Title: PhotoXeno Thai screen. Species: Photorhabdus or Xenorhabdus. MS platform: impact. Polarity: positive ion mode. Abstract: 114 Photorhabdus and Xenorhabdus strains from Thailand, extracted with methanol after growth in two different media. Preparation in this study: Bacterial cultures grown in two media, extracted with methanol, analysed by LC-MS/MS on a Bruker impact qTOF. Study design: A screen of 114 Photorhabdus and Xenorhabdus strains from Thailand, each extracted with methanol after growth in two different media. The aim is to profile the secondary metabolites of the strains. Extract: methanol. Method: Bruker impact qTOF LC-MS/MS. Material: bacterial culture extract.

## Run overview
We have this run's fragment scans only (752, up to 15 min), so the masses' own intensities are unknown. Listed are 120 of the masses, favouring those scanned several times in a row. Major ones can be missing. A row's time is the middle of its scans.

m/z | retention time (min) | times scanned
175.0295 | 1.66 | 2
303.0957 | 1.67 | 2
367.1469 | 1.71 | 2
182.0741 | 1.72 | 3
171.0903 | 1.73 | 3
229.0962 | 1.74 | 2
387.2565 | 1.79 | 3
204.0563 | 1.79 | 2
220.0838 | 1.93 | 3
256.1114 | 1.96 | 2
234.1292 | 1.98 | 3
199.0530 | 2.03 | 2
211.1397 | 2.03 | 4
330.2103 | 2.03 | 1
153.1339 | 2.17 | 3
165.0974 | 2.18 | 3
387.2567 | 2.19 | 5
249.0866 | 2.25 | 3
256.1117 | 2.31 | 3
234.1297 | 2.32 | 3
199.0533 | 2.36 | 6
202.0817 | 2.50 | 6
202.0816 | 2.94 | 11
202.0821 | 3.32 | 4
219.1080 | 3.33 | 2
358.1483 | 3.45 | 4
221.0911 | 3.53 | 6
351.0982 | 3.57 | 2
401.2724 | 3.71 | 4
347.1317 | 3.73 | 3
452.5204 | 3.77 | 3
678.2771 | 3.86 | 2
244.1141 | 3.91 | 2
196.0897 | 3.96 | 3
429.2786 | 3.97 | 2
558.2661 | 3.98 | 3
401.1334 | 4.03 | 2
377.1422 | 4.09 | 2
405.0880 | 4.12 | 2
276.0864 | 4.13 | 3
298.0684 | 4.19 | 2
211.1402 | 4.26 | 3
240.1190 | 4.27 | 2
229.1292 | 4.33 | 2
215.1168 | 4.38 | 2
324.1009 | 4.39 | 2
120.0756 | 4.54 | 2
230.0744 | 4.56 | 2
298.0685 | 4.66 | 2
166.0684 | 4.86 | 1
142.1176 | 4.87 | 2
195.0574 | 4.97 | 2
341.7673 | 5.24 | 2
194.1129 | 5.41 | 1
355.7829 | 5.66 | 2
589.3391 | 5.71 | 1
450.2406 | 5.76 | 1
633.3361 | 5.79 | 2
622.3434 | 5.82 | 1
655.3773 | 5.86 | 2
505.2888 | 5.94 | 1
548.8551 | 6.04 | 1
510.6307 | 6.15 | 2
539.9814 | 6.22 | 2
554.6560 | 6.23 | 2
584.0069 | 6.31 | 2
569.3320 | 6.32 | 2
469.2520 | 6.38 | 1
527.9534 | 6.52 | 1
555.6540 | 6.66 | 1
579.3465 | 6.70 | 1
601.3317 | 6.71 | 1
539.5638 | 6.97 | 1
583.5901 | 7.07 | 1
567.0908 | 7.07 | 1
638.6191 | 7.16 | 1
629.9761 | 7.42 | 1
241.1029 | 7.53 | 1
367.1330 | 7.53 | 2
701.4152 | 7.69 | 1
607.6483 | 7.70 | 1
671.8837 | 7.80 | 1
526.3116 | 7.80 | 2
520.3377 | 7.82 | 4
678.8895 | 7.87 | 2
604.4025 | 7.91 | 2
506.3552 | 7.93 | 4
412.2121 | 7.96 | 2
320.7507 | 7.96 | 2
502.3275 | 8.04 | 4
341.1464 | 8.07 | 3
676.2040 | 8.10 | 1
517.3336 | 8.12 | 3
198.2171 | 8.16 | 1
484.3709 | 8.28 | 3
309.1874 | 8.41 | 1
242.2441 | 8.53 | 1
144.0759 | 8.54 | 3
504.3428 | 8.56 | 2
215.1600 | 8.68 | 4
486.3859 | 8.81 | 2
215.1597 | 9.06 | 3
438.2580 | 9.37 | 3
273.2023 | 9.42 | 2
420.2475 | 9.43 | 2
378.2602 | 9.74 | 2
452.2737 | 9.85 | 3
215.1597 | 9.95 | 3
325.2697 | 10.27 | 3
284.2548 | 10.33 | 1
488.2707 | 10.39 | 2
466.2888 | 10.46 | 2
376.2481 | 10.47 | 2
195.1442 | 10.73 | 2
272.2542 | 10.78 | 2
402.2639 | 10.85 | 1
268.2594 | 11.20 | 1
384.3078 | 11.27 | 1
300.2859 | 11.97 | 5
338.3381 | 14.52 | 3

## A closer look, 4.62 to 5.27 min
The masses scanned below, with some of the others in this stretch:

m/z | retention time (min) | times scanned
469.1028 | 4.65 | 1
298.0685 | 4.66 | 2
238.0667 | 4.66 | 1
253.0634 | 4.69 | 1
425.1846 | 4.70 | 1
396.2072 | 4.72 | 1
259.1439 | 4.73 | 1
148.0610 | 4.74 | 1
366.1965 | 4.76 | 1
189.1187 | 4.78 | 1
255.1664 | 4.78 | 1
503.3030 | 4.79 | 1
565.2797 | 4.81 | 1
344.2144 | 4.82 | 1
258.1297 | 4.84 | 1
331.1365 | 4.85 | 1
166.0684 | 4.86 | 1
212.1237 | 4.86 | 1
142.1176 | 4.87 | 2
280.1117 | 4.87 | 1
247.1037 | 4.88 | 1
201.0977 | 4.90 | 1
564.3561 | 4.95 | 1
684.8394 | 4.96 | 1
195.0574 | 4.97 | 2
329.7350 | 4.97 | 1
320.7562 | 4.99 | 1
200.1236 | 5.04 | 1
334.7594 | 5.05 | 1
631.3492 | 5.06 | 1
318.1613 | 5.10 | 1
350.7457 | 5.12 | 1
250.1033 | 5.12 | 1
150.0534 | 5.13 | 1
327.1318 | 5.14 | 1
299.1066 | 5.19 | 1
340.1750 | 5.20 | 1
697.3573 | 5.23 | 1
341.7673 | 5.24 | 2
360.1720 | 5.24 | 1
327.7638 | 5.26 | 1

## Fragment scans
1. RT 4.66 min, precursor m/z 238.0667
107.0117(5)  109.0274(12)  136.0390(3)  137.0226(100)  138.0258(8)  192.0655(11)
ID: Ion C11H12NO5+, likely [M+H]+ of C11H11NO5; structure open.
Annotated peaks: 192.0655 = C10H10NO3+ (loss of CH2O2) | 137.0226 = C7H5O3+ (loss of C4H7NO2) | 109.0274 = C6H5O2+ (loss of C5H7NO3)
Candidates for C11H11NO5 [M+H]+, with the chance of each: CC1OC(c2cccc(O)c2O)=NC1C(=O)O (19%) | something else (81%)

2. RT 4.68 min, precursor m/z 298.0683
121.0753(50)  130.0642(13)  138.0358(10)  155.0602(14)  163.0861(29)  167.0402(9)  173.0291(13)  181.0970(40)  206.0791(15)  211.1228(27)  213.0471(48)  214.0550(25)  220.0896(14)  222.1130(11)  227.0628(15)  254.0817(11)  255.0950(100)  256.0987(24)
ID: Not annotated.

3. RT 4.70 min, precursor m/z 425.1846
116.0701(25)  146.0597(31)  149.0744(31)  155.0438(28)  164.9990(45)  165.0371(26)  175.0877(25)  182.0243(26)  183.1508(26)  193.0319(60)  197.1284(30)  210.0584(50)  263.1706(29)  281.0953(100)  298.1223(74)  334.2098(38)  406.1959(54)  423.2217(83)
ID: Small ions: 116.0701 C5H10NO2+.

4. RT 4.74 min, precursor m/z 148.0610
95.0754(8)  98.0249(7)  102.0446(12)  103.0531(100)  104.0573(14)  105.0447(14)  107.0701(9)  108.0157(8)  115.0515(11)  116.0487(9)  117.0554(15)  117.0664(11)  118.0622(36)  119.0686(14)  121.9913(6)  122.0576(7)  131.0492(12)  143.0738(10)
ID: Unassigned.

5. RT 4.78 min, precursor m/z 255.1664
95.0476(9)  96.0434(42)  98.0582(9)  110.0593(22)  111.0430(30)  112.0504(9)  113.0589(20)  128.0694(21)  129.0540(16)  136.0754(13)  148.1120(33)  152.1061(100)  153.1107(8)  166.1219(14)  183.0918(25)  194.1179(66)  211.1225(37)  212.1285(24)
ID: Ranked ion formulas (unconfirmed): C13H23N2O3+, score 0.12.

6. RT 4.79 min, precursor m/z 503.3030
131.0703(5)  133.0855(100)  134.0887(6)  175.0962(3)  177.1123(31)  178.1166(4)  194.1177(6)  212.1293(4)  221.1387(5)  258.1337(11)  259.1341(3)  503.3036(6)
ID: Likely undecaethylene glycol, OCCOCCOCCOCCOCCOCCOCCOCCOCCOCCOCCO (C22H46O12, [M+H]+).
Candidates for C22H46O12 [M+H]+, with the chance of each: undecaethylene glycol, OCCOCCOCCOCCOCCOCCOCCOCCOCCOCCOCCO (83%) | something else (17%)

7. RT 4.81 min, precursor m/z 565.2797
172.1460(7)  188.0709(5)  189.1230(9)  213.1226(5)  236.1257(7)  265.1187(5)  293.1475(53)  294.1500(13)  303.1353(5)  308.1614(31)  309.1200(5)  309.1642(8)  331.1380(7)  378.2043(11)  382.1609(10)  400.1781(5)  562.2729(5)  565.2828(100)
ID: Tentative composition C24H46NaO13+. Another ion of the same compound would help confirm this.
Annotated peaks: 565.2828 = precursor | 331.1380 = C13H24NaO8+ | 189.1230 = C11H18NaO+

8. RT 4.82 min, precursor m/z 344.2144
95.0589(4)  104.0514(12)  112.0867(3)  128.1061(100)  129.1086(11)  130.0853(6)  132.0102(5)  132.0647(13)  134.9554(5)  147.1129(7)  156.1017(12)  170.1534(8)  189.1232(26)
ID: Ranked ion formulas (unconfirmed): C16H30N3O5+, score 0.11.

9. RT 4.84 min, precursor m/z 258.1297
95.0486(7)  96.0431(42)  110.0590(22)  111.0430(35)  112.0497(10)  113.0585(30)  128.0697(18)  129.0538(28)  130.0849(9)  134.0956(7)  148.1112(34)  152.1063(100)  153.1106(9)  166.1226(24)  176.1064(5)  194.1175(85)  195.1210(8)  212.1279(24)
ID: Ion C12H20NO5+, likely [M+H]+ of C12H19NO5; structure open.
Annotated peaks: 212.1279 = C11H18NO3+ (loss of CH2O2) | 194.1175 = C11H16NO2+ (loss of CH2O2 + H2O) | 176.1064 = C11H14NO+ | 166.1226 = C10H16NO+ (loss of C2H4O4) | 152.1063 = C9H14NO+ (loss of C3H6O4) | 148.1112 = C10H14N+ (loss of C2H6O5) | 134.0956 = C9H12N+ (loss of C3H8O5) | 130.0849 = C6H12NO2+ (loss of C6H8O3) | 129.0538 = C6H9O3+ (loss of C6H11NO2) | 128.0697 = C6H10NO2+ (loss of C6H10O3) | 113.0585 = C6H9O2+ (loss of C6H11NO3) | 111.0430 = C6H7O2+ (loss of C6H13NO3) | 110.0590 = C6H8NO+ (loss of C6H12O4) | 96.0431 = C5H6NO+ (loss of C7H14O4) | 95.0486 = C6H7O+ (loss of C6H13NO4)

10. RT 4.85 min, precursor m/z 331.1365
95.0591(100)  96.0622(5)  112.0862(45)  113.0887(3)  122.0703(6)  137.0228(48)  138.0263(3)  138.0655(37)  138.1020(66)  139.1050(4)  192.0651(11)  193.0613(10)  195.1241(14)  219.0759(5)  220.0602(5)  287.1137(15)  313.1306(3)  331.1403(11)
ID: Ion C16H19N4O4+, likely [M+H]+ of C16H18N4O4; structure open. Class: Carboxylic acids and derivatives.
Annotated peaks: 331.1403 = precursor | 287.1137 = C14H15N4O3+ (loss of C2H4O) | 220.0602 = C11H10NO4+ (loss of C5H9N3) | 219.0759 = C11H11N2O3+ (loss of C5H8N2O) | 195.1241 = C9H15N4O+ (loss of C7H4O3) | 193.0613 = C9H9N2O3+ (loss of C7H10N2O) | 192.0651 = C10H10NO3+ (loss of C6H9N3O) | 138.1020 = C7H12N3+ (loss of C9H7NO4) | 138.0655 = C6H8N3O+ (loss of C10H11NO3) | 137.0228 = C7H5O3+ (loss of C9H14N4O) | 122.0703 = C6H8N3+ | 112.0862 = C5H10N3+ | 95.0591 = C5H7N2+
Candidates for C16H18N4O4 [M+H]+, with the chance of each: CC1OC(c2cccc(O)c2O)=NC1C(=O)NCCc1cnc[nH]1 (15%) | something else (85%)

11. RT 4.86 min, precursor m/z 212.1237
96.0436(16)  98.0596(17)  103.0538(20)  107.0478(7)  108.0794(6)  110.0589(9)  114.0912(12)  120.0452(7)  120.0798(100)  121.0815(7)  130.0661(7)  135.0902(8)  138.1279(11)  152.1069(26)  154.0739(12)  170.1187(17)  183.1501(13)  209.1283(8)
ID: Small ions: 138.1279 C9H16N+.

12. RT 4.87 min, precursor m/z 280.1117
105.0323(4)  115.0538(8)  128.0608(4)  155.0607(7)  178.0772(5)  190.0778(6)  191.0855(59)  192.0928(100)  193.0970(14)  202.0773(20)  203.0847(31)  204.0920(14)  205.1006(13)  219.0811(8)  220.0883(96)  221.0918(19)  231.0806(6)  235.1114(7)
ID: Appears at about the same time as scan 9, and the two masses fit one molecule, C12H19NO5, as [M+H]+ there and [M+Na]+ here. So this ion is probably C12H19NNaO5+.

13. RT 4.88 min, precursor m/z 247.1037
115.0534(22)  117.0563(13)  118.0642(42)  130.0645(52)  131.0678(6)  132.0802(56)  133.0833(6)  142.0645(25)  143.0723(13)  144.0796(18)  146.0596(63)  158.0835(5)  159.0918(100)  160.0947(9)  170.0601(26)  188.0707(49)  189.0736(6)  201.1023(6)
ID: Tentatively N-Acetyltryptophan, CC(=O)NC(Cc1c[nH]c2ccccc12)C(=O)O or a related isomer (C13H14N2O3, [M+H]+).
Annotated peaks: 201.1023 = C12H13N2O+ (loss of CH2O2) | 188.0707 = C11H10NO2+ (loss of C2H5NO) | 170.0601 = C11H8NO+ (loss of C2H7NO2) | 159.0918 = C10H11N2+ (loss of C3H4O3) | 146.0596 = C9H8NO+ (loss of C4H7NO2) | 142.0645 = C10H8N+ (loss of C3H7NO3) | 132.0802 = C9H10N+ (loss of C4H5NO3) | 130.0645 = C9H8N+ (loss of C4H7NO3) | 118.0642 = C8H8N+ (loss of C5H7NO3) | 115.0534 = C9H7+ (loss of C4H8N2O3)

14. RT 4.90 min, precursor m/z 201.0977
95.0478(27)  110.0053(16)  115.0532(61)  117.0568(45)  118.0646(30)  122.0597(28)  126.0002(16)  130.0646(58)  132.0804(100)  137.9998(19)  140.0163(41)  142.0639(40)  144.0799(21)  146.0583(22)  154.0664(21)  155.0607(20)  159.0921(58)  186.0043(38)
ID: No annotation.

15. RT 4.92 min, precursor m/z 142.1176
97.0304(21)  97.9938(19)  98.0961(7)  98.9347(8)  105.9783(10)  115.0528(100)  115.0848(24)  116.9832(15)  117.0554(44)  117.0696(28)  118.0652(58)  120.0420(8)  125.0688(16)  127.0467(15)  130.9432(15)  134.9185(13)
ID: No confident match or formula.

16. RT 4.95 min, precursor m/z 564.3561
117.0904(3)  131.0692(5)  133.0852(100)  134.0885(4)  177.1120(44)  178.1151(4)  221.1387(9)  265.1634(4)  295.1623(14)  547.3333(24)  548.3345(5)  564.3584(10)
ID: Likely dodecaethylene glycol, OCCOCCOCCOCCOCCOCCOCCOCCOCCOCCOCCOCCO (C24H50O13, [M+NH4]+).
Annotated peaks: 564.3584 = precursor | 547.3333 = C24H51O13+ (loss of NH3)
Candidates for C24H50O13 [M+NH4]+, with the chance of each: dodecaethylene glycol, OCCOCCOCCOCCOCCOCCOCCOCCOCCOCCOCCOCCO (89%) | something else (11%)

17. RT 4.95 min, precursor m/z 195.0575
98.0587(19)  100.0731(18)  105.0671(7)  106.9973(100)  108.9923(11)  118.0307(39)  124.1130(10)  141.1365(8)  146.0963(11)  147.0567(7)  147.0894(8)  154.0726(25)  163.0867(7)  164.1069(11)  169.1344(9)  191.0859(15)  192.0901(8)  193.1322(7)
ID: No confident match or formula.

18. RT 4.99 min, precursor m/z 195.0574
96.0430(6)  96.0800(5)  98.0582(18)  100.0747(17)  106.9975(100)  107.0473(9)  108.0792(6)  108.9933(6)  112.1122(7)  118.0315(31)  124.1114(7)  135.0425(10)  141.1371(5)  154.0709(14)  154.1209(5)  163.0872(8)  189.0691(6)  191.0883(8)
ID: No annotation.

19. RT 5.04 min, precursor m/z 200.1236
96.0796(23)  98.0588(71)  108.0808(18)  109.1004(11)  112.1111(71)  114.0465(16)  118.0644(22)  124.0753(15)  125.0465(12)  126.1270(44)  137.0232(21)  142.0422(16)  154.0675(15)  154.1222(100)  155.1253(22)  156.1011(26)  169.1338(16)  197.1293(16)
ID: Small ions: 108.0808 C7H10N+.

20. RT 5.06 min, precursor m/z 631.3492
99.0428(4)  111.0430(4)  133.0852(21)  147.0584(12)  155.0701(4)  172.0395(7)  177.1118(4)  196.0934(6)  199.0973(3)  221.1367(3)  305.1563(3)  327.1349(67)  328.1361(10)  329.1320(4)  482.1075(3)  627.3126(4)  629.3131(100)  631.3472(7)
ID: Tentative composition C28H55O15+. This scan alone may not settle the call.

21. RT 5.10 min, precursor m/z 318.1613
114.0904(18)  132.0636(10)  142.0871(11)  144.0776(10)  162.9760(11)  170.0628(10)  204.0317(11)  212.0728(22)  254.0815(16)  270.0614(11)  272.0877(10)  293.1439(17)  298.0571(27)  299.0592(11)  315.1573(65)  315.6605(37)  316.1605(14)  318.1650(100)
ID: Small ions: 142.0871 C7H12NO2+, 132.0636 C5H10NO3+.

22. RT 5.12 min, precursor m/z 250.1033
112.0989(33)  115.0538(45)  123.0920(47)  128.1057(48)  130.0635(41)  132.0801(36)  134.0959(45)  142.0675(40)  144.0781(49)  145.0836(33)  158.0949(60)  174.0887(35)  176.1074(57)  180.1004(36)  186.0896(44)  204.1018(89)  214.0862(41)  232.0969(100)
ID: Ion C13H16NO4+, likely [M+H]+ of C13H15NO4; structure open.
Annotated peaks: 232.0969 = C13H14NO3+ (loss of H2O) | 214.0862 = C13H12NO2+ (loss of 2 H2O) | 204.1018 = C12H14NO2+ (loss of CH2O2) | 186.0896 = C12H12NO+ (loss of CH2O2 + H2O) | 180.1004 = C10H14NO2+ (loss of C3H2O2) | 176.1074 = C11H14NO+ (loss of C2H2O3) | 174.0887 = C11H12NO+ (loss of C2H4O3) | 158.0949 = C11H12N+ (loss of C2H4O4) | 145.0836 = C7H13O3+ (loss of C6H3NO) | 134.0959 = C9H12N+ (loss of C4H4O4) | 132.0801 = C9H10N+ (loss of C4H6O4) | 130.0635 = C9H8N+ (loss of C4H8O4) | 115.0538 = C9H7+ (loss of C4H9NO4)

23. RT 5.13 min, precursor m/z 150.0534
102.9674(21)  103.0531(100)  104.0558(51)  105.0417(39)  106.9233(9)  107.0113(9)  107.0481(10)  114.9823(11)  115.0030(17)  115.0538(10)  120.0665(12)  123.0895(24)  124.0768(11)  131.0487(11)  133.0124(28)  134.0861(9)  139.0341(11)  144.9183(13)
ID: Tentative composition C8H8NO2+. Much of the strong signal is not assigned to this ion.

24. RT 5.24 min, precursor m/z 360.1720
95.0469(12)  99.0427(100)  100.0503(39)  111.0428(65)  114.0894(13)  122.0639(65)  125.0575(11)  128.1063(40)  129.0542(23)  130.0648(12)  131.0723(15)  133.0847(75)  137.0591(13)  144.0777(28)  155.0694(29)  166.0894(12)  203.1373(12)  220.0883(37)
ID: Ranked ion formulas (unconfirmed): C19H26N3O2S+, score 0.37.

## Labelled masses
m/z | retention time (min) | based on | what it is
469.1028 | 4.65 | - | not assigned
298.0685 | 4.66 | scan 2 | not assigned
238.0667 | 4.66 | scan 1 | probably C11H11NO5 [M+H]+
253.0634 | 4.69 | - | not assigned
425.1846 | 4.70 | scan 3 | not assigned
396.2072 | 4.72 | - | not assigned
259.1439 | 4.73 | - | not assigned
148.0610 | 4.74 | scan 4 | not assigned
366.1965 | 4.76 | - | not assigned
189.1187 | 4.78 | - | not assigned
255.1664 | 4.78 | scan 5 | not assigned
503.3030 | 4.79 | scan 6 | likely undecaethylene glycol, C22H46O12 [M+H]+, usually a lab contaminant
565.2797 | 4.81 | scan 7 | tentatively C24H46NaO13+
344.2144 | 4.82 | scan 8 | not assigned
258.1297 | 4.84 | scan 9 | probably C12H19NO5 [M+H]+
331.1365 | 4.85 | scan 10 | probably C16H18N4O4 [M+H]+
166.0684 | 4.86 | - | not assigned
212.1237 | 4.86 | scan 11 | not assigned
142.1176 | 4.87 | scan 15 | not assigned
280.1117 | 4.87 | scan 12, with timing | probably [M+Na]+ of the molecule that gives 258.1297 (C12H19NO5)
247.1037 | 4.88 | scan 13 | tentatively N-Acetyltryptophan or an isomer, C13H14N2O3 [M+H]+
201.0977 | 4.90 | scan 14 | not assigned
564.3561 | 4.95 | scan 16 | likely dodecaethylene glycol, C24H50O13 [M+NH4]+, usually a lab contaminant
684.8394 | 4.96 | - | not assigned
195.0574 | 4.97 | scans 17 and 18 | not assigned
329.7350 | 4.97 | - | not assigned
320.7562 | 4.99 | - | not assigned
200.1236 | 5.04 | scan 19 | not assigned
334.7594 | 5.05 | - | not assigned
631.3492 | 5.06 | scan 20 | tentatively C28H55O15+
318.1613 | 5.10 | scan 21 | not assigned
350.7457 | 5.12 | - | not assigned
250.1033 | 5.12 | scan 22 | probably C13H15NO4 [M+H]+
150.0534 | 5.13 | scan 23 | tentatively C8H8NO2+ (the spectrum may be mixed)
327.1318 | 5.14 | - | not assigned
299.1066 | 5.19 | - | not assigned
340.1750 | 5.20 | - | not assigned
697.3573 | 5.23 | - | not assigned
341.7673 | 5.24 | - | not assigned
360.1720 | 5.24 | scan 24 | not assigned
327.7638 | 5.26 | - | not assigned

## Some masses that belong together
- At 4.84 min, 2 masses probably come from one molecule, C12H19NO5: 258.1297 [M+H]+ and 280.1117 [M+Na]+.